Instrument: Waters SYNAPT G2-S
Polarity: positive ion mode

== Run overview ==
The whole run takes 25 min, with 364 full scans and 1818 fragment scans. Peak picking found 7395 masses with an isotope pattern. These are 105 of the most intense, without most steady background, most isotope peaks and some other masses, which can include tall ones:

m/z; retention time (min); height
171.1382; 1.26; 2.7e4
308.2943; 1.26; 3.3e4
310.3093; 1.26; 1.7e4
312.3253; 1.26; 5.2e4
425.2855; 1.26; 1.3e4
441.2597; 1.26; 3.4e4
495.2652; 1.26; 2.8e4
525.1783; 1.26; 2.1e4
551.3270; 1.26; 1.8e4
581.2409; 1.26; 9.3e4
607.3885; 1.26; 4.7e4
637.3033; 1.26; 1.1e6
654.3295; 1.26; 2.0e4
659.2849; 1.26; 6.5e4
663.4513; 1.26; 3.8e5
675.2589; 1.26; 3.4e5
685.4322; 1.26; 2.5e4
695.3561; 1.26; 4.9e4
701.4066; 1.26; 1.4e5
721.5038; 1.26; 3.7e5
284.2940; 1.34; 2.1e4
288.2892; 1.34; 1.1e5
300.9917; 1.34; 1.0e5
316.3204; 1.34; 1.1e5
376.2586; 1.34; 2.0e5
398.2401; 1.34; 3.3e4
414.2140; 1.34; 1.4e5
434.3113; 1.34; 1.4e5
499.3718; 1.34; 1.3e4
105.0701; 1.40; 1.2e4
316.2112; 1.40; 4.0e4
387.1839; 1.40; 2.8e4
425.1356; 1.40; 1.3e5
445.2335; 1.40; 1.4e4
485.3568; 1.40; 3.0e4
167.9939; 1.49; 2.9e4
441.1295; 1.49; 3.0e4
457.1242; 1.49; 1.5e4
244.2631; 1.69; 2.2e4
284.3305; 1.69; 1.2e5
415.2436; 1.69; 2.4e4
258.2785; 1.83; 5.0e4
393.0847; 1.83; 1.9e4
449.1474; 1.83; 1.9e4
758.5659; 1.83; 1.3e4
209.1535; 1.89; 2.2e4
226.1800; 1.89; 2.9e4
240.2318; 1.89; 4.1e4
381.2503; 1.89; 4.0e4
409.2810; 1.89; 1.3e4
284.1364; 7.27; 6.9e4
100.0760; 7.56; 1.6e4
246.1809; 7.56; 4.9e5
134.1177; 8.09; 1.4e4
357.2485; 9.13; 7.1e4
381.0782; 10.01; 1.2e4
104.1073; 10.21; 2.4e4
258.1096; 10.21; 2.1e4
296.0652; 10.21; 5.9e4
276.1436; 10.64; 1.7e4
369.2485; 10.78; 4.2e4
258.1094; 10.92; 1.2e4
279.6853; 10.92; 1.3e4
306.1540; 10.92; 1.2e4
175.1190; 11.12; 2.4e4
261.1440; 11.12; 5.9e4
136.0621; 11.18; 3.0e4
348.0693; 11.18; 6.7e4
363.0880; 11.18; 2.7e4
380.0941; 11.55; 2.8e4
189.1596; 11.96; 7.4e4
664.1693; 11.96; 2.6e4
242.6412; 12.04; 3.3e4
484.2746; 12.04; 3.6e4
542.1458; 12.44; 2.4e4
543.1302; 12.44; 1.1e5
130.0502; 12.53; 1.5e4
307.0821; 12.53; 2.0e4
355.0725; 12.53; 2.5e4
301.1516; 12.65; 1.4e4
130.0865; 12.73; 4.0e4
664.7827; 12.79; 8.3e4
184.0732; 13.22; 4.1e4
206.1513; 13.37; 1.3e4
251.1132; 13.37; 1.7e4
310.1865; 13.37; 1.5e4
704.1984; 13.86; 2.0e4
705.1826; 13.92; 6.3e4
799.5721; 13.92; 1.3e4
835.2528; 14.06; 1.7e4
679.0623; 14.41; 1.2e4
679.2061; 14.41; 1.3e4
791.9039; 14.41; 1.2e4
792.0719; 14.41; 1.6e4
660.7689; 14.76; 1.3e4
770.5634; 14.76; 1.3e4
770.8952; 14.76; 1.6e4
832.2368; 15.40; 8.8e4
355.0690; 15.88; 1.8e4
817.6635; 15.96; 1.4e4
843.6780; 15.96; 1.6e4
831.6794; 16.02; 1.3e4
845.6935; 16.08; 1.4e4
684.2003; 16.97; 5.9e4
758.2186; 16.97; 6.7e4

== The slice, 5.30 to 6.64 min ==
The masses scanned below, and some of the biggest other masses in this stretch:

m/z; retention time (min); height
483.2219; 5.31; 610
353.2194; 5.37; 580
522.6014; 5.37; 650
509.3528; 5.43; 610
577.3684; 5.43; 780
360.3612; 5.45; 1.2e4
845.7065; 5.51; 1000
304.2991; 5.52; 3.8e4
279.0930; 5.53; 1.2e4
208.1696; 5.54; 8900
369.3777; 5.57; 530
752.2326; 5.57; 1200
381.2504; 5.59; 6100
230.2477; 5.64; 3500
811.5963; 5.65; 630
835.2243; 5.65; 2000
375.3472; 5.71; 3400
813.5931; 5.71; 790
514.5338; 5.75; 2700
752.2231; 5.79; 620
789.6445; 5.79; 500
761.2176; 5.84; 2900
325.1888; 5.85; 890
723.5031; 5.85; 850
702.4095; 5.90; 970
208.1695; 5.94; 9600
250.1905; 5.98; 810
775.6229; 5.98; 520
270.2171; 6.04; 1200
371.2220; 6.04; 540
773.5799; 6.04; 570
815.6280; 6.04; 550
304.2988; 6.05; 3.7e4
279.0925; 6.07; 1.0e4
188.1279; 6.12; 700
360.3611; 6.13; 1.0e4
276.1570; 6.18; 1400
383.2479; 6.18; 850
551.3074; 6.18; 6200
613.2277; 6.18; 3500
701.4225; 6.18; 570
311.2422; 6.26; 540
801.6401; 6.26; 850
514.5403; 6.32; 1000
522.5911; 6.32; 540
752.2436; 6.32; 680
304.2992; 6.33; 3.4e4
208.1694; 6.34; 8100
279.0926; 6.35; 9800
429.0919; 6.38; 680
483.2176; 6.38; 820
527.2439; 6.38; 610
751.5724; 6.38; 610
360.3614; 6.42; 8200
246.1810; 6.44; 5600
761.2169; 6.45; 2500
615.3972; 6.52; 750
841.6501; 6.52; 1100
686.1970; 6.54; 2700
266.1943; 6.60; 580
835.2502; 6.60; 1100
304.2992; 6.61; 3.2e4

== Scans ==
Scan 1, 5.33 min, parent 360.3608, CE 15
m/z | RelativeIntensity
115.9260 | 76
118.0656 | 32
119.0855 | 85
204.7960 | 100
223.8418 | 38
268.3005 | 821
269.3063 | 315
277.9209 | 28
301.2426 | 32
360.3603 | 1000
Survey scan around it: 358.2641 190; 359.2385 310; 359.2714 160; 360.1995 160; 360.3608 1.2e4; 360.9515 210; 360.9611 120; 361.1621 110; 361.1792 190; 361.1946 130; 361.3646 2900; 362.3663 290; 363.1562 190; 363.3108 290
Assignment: Composition C25H46N+; not identified further. This scan alone may not settle the call.

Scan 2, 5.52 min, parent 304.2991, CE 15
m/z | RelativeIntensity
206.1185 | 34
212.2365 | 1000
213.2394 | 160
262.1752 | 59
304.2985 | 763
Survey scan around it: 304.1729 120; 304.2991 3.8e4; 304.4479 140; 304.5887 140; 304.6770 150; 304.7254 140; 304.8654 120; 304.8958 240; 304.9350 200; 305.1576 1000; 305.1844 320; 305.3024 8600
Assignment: [M]+ of C21H38N; a weak lead is Benzododecinium, CCCCCCCCCCCC[N+](C)(C)Cc1ccccc1 or something close to it. Estimated probability 0.55. Class: Benzene and substituted derivatives.
Chance of each structure for C21H38N [M]+:
Benzododecinium, CCCCCCCCCCCC[N+](C)(C)Cc1ccccc1 34%
none of these 66%

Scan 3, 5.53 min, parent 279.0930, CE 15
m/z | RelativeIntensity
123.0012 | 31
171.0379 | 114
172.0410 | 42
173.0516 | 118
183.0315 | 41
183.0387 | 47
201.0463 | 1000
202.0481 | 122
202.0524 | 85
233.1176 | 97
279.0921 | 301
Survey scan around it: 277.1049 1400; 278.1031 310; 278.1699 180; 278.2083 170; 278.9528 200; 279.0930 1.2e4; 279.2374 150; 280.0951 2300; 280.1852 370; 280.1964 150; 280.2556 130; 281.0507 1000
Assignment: Neutral losses: C6H6 to 201.0463. [M+H]+ of C18H15OP; best candidate, uncertain: Triphenylphosphine oxide, O=P(c1ccccc1)(c1ccccc1)c1ccccc1. This scan alone may not settle the call. Estimated probability 0.70.
Chance of each structure for C18H15OP [M+H]+:
Triphenylphosphine oxide, O=P(c1ccccc1)(c1ccccc1)c1ccccc1 70%
none of these 30%

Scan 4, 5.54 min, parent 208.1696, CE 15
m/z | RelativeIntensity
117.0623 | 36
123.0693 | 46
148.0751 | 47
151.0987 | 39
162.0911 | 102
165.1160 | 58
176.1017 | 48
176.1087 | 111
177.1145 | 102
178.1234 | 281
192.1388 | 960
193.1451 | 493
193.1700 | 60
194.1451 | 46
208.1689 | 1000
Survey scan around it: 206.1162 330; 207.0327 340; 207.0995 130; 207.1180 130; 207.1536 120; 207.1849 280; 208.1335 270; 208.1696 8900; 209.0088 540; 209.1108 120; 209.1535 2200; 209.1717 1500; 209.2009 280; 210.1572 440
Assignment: Likely formula C13H21NO ([M+H]+, ion C13H22NO+). This scan alone may not settle the call. Estimated probability 0.71.

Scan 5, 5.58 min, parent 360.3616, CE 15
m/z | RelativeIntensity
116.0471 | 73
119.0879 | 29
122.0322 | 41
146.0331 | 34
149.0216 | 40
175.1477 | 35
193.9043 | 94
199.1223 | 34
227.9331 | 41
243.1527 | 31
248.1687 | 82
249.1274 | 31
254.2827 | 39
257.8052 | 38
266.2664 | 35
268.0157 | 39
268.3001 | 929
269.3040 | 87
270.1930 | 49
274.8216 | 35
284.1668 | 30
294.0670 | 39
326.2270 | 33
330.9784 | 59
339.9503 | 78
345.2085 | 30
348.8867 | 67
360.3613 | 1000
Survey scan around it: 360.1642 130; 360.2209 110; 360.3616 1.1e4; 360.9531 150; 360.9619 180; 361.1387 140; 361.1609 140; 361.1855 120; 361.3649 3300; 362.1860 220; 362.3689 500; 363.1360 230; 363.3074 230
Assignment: [M]+ of C25H46N; a weak lead is Cetalkonium, CCCCCCCCCCCCCCCC[N+](C)(C)Cc1ccccc1 or something close to it. Estimated probability 0.57. Class: Benzene and substituted derivatives.

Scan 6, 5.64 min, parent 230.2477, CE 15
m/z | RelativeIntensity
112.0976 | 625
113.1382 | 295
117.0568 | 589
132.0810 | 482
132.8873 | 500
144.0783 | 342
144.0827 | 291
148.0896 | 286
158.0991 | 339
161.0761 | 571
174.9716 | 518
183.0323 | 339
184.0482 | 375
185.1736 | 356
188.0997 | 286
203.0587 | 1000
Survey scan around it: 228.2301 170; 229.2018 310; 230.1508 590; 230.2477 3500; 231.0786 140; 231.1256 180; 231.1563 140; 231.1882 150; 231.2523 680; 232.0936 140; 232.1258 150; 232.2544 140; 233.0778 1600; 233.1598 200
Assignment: Tentative composition C14H32NO+. This scan alone may not settle the call. Some main peaks are unassigned, so the spectrum may be mixed.

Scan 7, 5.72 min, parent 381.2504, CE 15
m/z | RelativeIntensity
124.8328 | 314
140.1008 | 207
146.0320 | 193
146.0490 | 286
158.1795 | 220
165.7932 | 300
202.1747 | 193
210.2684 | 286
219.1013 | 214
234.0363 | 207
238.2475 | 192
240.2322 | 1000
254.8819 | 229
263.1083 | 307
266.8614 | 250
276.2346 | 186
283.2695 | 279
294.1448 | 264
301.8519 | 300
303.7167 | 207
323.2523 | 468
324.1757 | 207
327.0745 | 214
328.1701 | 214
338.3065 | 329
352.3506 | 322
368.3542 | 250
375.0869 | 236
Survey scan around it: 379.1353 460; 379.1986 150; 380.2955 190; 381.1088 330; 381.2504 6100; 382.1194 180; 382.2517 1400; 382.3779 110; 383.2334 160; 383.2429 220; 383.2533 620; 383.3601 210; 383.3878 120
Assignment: Neutral losses: C2H8NO4P to 240.2322. No confident formula. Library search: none.

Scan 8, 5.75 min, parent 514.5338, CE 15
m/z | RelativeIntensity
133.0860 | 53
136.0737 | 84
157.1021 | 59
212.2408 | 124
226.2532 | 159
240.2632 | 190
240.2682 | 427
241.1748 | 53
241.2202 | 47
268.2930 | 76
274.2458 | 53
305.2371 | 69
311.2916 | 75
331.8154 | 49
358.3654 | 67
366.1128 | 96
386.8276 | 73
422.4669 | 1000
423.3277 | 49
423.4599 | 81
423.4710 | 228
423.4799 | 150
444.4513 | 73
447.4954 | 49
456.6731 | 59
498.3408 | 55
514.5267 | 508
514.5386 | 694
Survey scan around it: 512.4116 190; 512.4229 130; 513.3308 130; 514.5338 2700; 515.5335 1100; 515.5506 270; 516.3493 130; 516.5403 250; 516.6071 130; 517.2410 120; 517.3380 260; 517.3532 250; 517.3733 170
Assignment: Tentative composition C36H68N+.

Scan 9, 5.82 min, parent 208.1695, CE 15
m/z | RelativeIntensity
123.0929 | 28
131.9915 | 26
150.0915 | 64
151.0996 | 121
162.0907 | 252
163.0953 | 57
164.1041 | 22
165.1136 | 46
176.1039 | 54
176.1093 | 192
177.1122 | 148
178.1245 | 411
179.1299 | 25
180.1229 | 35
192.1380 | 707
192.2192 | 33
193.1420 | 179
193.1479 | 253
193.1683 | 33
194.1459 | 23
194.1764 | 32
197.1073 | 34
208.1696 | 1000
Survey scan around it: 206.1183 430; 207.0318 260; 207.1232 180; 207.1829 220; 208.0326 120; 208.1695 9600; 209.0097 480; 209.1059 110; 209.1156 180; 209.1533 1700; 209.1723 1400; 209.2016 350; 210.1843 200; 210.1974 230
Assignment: Tentative composition C13H22NO+. This scan alone may not settle the call.

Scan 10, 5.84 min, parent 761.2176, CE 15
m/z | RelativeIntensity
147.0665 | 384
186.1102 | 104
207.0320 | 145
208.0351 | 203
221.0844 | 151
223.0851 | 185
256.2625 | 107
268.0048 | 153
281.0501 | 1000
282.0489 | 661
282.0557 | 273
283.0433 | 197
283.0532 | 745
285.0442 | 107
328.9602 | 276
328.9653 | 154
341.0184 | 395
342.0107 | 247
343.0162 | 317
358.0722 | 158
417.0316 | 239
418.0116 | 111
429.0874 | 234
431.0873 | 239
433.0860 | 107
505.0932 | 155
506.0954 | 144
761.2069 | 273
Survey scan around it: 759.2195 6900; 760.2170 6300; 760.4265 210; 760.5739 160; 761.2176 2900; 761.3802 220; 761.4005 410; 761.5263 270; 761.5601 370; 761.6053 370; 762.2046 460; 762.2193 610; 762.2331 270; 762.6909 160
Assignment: Likely siloxane background ion. This scan alone may not settle the call. Estimated probability 0.93. The spectrum may be mixed.

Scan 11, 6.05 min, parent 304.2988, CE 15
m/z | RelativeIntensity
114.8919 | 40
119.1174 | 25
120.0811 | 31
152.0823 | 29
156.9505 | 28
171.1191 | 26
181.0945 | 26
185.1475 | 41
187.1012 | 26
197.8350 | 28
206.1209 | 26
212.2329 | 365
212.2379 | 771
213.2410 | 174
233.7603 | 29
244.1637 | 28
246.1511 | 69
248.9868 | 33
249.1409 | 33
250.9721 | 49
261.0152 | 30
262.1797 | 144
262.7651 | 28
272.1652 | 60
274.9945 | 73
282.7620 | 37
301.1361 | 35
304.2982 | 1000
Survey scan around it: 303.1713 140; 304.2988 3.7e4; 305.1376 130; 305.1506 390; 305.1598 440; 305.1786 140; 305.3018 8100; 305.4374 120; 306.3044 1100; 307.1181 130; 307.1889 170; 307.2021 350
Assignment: Composition C21H38N+; not identified further. This scan alone may not settle the call. Estimated probability 0.95.
Chance of each structure for C21H38N [M]+:
Benzododecinium, CCCCCCCCCCCC[N+](C)(C)Cc1ccccc1 24%
none of these 76%

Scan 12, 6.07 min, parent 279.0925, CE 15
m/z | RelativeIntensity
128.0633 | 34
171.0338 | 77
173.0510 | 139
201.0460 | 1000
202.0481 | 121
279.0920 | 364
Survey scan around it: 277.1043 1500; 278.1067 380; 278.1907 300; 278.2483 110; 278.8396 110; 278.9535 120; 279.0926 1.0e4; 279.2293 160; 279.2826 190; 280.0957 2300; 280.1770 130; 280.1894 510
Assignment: Neutral losses: C6H6 to 201.0460. [M+H]+ of C18H15OP; best candidate, uncertain: Triphenylphosphine oxide, O=P(c1ccccc1)(c1ccccc1)c1ccccc1. Estimated probability 0.70. Class: Benzene and substituted derivatives. This scan alone may not settle the call.
Chance of each structure for C18H15OP [M+H]+:
Triphenylphosphine oxide, O=P(c1ccccc1)(c1ccccc1)c1ccccc1 70%
none of these 30%

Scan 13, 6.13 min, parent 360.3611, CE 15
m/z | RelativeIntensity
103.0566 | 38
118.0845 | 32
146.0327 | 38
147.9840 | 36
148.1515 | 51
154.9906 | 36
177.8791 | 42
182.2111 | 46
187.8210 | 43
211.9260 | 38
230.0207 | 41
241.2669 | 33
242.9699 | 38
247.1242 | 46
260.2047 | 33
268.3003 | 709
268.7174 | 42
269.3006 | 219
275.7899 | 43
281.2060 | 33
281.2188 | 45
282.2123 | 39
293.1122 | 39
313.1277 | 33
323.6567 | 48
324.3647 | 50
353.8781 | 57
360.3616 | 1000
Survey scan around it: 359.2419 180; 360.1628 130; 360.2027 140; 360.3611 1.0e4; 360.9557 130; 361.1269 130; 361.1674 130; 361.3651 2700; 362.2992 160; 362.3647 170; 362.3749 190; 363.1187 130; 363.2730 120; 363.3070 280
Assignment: [M]+ of C25H46N; a weak lead is Cetalkonium, CCCCCCCCCCCCCCCC[N+](C)(C)Cc1ccccc1 or something close to it. This scan alone may not settle the call. Estimated probability 0.54.

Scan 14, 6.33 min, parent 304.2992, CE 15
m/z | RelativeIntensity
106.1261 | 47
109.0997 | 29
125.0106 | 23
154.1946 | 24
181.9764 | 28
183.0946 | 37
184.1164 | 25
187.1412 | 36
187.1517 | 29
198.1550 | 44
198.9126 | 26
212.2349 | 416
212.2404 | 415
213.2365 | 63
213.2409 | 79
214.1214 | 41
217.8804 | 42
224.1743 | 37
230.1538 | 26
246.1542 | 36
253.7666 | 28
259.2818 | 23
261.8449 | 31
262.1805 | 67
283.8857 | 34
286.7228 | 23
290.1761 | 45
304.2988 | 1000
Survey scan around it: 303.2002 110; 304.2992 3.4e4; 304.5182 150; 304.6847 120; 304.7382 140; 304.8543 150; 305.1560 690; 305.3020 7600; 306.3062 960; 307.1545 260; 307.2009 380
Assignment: Composition C21H38N+; not identified further.

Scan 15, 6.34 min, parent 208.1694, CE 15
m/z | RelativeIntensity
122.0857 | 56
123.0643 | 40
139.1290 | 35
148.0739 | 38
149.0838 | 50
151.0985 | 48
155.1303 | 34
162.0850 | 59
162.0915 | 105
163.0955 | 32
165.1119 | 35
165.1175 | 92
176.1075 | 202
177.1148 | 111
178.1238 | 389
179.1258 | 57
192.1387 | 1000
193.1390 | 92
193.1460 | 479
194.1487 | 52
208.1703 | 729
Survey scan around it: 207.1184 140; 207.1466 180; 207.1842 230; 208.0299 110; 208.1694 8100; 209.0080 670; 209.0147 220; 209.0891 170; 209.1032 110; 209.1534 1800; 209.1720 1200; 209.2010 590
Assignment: Tentative composition C13H22NO+. This scan alone may not settle the call. Estimated probability 0.71.

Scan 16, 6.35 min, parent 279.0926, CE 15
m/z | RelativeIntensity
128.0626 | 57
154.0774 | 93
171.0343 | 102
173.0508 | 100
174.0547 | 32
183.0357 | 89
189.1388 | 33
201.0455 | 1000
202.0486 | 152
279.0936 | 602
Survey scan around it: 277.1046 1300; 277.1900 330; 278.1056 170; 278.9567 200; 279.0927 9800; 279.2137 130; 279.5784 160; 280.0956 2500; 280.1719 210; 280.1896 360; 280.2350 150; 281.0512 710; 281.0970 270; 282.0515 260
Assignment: Neutral losses: C6H6 to 201.0455. [M+H]+ of C18H15OP; best candidate, uncertain: Triphenylphosphine oxide, O=P(c1ccccc1)(c1ccccc1)c1ccccc1. This scan alone may not settle the call. Estimated probability 0.54.
Chance of each structure for C18H15OP [M+H]+:
Triphenylphosphine oxide, O=P(c1ccccc1)(c1ccccc1)c1ccccc1 54%
none of these 46%

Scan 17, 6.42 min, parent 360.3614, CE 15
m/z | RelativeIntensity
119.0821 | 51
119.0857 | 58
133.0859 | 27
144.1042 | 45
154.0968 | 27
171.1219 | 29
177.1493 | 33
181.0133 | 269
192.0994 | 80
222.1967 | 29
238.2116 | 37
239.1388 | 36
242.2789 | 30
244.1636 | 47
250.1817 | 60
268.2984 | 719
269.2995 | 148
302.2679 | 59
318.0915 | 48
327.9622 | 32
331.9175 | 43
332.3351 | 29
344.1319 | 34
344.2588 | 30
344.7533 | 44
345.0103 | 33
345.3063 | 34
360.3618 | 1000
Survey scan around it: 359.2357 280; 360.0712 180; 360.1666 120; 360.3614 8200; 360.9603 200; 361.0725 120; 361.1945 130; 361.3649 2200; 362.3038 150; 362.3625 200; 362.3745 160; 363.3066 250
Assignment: Tentative composition C25H46N+.

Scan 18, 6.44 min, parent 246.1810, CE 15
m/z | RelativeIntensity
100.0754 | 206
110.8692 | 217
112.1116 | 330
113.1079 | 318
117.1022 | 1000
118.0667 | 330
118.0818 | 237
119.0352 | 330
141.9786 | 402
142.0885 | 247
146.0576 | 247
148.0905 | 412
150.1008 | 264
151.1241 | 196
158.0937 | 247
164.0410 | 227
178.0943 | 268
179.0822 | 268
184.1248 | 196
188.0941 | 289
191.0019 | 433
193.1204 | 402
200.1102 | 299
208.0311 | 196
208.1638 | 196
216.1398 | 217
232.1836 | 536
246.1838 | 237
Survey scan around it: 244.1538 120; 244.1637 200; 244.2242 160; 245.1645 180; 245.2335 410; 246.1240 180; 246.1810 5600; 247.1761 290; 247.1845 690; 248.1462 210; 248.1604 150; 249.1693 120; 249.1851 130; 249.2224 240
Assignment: Low-mass fragments fit 117.1022 C5H13N2O+, 112.1116 C7H14N+, 100.0754 C5H10NO+. No confident formula. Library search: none.

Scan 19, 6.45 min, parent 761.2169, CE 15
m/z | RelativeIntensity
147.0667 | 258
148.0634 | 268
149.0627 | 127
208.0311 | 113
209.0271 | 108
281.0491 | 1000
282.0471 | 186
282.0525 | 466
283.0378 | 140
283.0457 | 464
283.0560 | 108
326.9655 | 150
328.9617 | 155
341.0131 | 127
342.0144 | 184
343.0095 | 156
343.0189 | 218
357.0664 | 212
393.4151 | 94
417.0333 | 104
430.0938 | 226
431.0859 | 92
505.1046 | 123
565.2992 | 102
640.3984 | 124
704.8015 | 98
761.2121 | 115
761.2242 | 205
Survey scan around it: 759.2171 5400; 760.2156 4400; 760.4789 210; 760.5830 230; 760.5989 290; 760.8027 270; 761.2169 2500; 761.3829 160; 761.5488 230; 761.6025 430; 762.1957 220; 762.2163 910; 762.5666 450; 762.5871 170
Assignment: Likely siloxane background ion. Estimated probability 0.95. The spectrum may be mixed.

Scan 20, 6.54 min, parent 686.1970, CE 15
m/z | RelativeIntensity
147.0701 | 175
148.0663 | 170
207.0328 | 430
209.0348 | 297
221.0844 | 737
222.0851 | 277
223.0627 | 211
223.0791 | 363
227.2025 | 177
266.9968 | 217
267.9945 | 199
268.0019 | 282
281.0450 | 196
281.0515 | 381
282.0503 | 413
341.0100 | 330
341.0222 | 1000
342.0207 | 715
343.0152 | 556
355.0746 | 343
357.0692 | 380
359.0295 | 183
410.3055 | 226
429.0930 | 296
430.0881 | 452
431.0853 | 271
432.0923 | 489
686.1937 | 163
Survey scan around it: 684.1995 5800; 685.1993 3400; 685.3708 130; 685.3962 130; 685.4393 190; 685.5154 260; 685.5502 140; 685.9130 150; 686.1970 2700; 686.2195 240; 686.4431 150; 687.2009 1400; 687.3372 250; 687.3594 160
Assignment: No confident formula. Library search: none. The spectrum may be mixed.

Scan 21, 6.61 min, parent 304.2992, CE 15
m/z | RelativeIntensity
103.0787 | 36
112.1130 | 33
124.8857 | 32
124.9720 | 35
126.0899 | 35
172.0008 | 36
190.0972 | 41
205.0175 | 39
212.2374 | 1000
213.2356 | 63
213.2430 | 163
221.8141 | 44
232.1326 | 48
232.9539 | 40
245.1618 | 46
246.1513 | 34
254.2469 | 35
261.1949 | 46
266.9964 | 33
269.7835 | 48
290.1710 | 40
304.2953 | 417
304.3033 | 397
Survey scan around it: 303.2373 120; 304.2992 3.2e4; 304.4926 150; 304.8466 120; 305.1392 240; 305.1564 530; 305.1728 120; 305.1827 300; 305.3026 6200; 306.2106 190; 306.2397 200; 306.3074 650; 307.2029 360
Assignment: Composition C21H38N+; not identified further. Estimated probability 0.90. Class: Benzene and substituted derivatives.

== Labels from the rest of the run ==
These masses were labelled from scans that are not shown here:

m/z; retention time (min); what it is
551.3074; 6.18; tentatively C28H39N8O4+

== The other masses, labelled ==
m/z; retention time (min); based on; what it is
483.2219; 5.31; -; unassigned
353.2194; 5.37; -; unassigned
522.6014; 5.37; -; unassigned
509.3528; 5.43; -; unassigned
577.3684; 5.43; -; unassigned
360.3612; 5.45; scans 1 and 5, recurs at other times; tentatively Cetalkonium or an isomer, C25H46N [M]+, usually a lab contaminant (perhaps background, or a peak's tail)
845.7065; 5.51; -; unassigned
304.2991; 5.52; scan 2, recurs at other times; tentatively Benzododecinium or an isomer, C21H38N [M]+, usually a lab contaminant (perhaps background, or a peak's tail)
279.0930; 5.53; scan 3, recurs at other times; tentatively Triphenylphosphine oxide, C18H15OP [M+H]+, usually a lab contaminant (perhaps background, or a peak's tail)
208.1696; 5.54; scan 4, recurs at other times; probably C13H21NO [M+H]+ (perhaps background, or a peak's tail)
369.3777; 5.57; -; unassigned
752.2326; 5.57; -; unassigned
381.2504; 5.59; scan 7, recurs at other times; unassigned (perhaps background, or a peak's tail)
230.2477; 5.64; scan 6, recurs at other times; tentatively C14H32NO+ (the spectrum may be mixed) (perhaps background, or a peak's tail)
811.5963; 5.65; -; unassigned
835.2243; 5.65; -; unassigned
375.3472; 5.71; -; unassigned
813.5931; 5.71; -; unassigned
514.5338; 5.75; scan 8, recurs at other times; tentatively C36H68N+ (perhaps background, or a peak's tail)
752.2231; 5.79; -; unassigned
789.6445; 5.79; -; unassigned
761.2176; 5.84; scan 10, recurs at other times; probably a siloxane background ion (perhaps background, or a peak's tail)
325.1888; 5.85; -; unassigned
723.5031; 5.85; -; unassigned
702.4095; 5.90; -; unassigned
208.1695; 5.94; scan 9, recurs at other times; tentatively C13H22NO+ (perhaps background, or a peak's tail)
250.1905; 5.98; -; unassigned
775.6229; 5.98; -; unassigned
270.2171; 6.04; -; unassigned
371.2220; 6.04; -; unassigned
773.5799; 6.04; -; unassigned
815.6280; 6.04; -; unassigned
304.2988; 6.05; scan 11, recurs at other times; probably C21H38N+ (perhaps background, or a peak's tail)
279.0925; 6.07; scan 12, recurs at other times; tentatively Triphenylphosphine oxide, C18H15OP [M+H]+, usually a lab contaminant (perhaps background, or a peak's tail)
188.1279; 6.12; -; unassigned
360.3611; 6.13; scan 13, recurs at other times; tentatively Cetalkonium or an isomer, C25H46N [M]+, usually a lab contaminant (perhaps background, or a peak's tail)
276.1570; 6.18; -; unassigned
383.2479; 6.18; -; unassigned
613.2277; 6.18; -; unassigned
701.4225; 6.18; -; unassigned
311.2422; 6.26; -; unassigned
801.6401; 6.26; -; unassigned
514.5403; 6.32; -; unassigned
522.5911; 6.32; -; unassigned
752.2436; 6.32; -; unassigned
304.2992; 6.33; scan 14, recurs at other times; probably C21H38N+ (perhaps background, or a peak's tail)
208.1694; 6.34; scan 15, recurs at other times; tentatively C13H22NO+ (perhaps background, or a peak's tail)
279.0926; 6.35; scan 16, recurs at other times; tentatively Triphenylphosphine oxide, C18H15OP [M+H]+, usually a lab contaminant (perhaps background, or a peak's tail)
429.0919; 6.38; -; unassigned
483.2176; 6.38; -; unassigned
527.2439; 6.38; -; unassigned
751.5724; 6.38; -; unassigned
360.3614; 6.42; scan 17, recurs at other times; tentatively C25H46N+ (perhaps background, or a peak's tail)
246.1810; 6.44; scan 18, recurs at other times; unassigned (perhaps background, or a peak's tail)
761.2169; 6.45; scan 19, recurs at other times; probably a siloxane background ion (perhaps background, or a peak's tail)
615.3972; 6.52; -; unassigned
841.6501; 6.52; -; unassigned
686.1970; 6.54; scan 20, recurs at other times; unassigned (perhaps background, or a peak's tail)
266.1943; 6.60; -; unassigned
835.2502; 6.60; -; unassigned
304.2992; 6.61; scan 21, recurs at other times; C21H38N+ (perhaps background, or a peak's tail)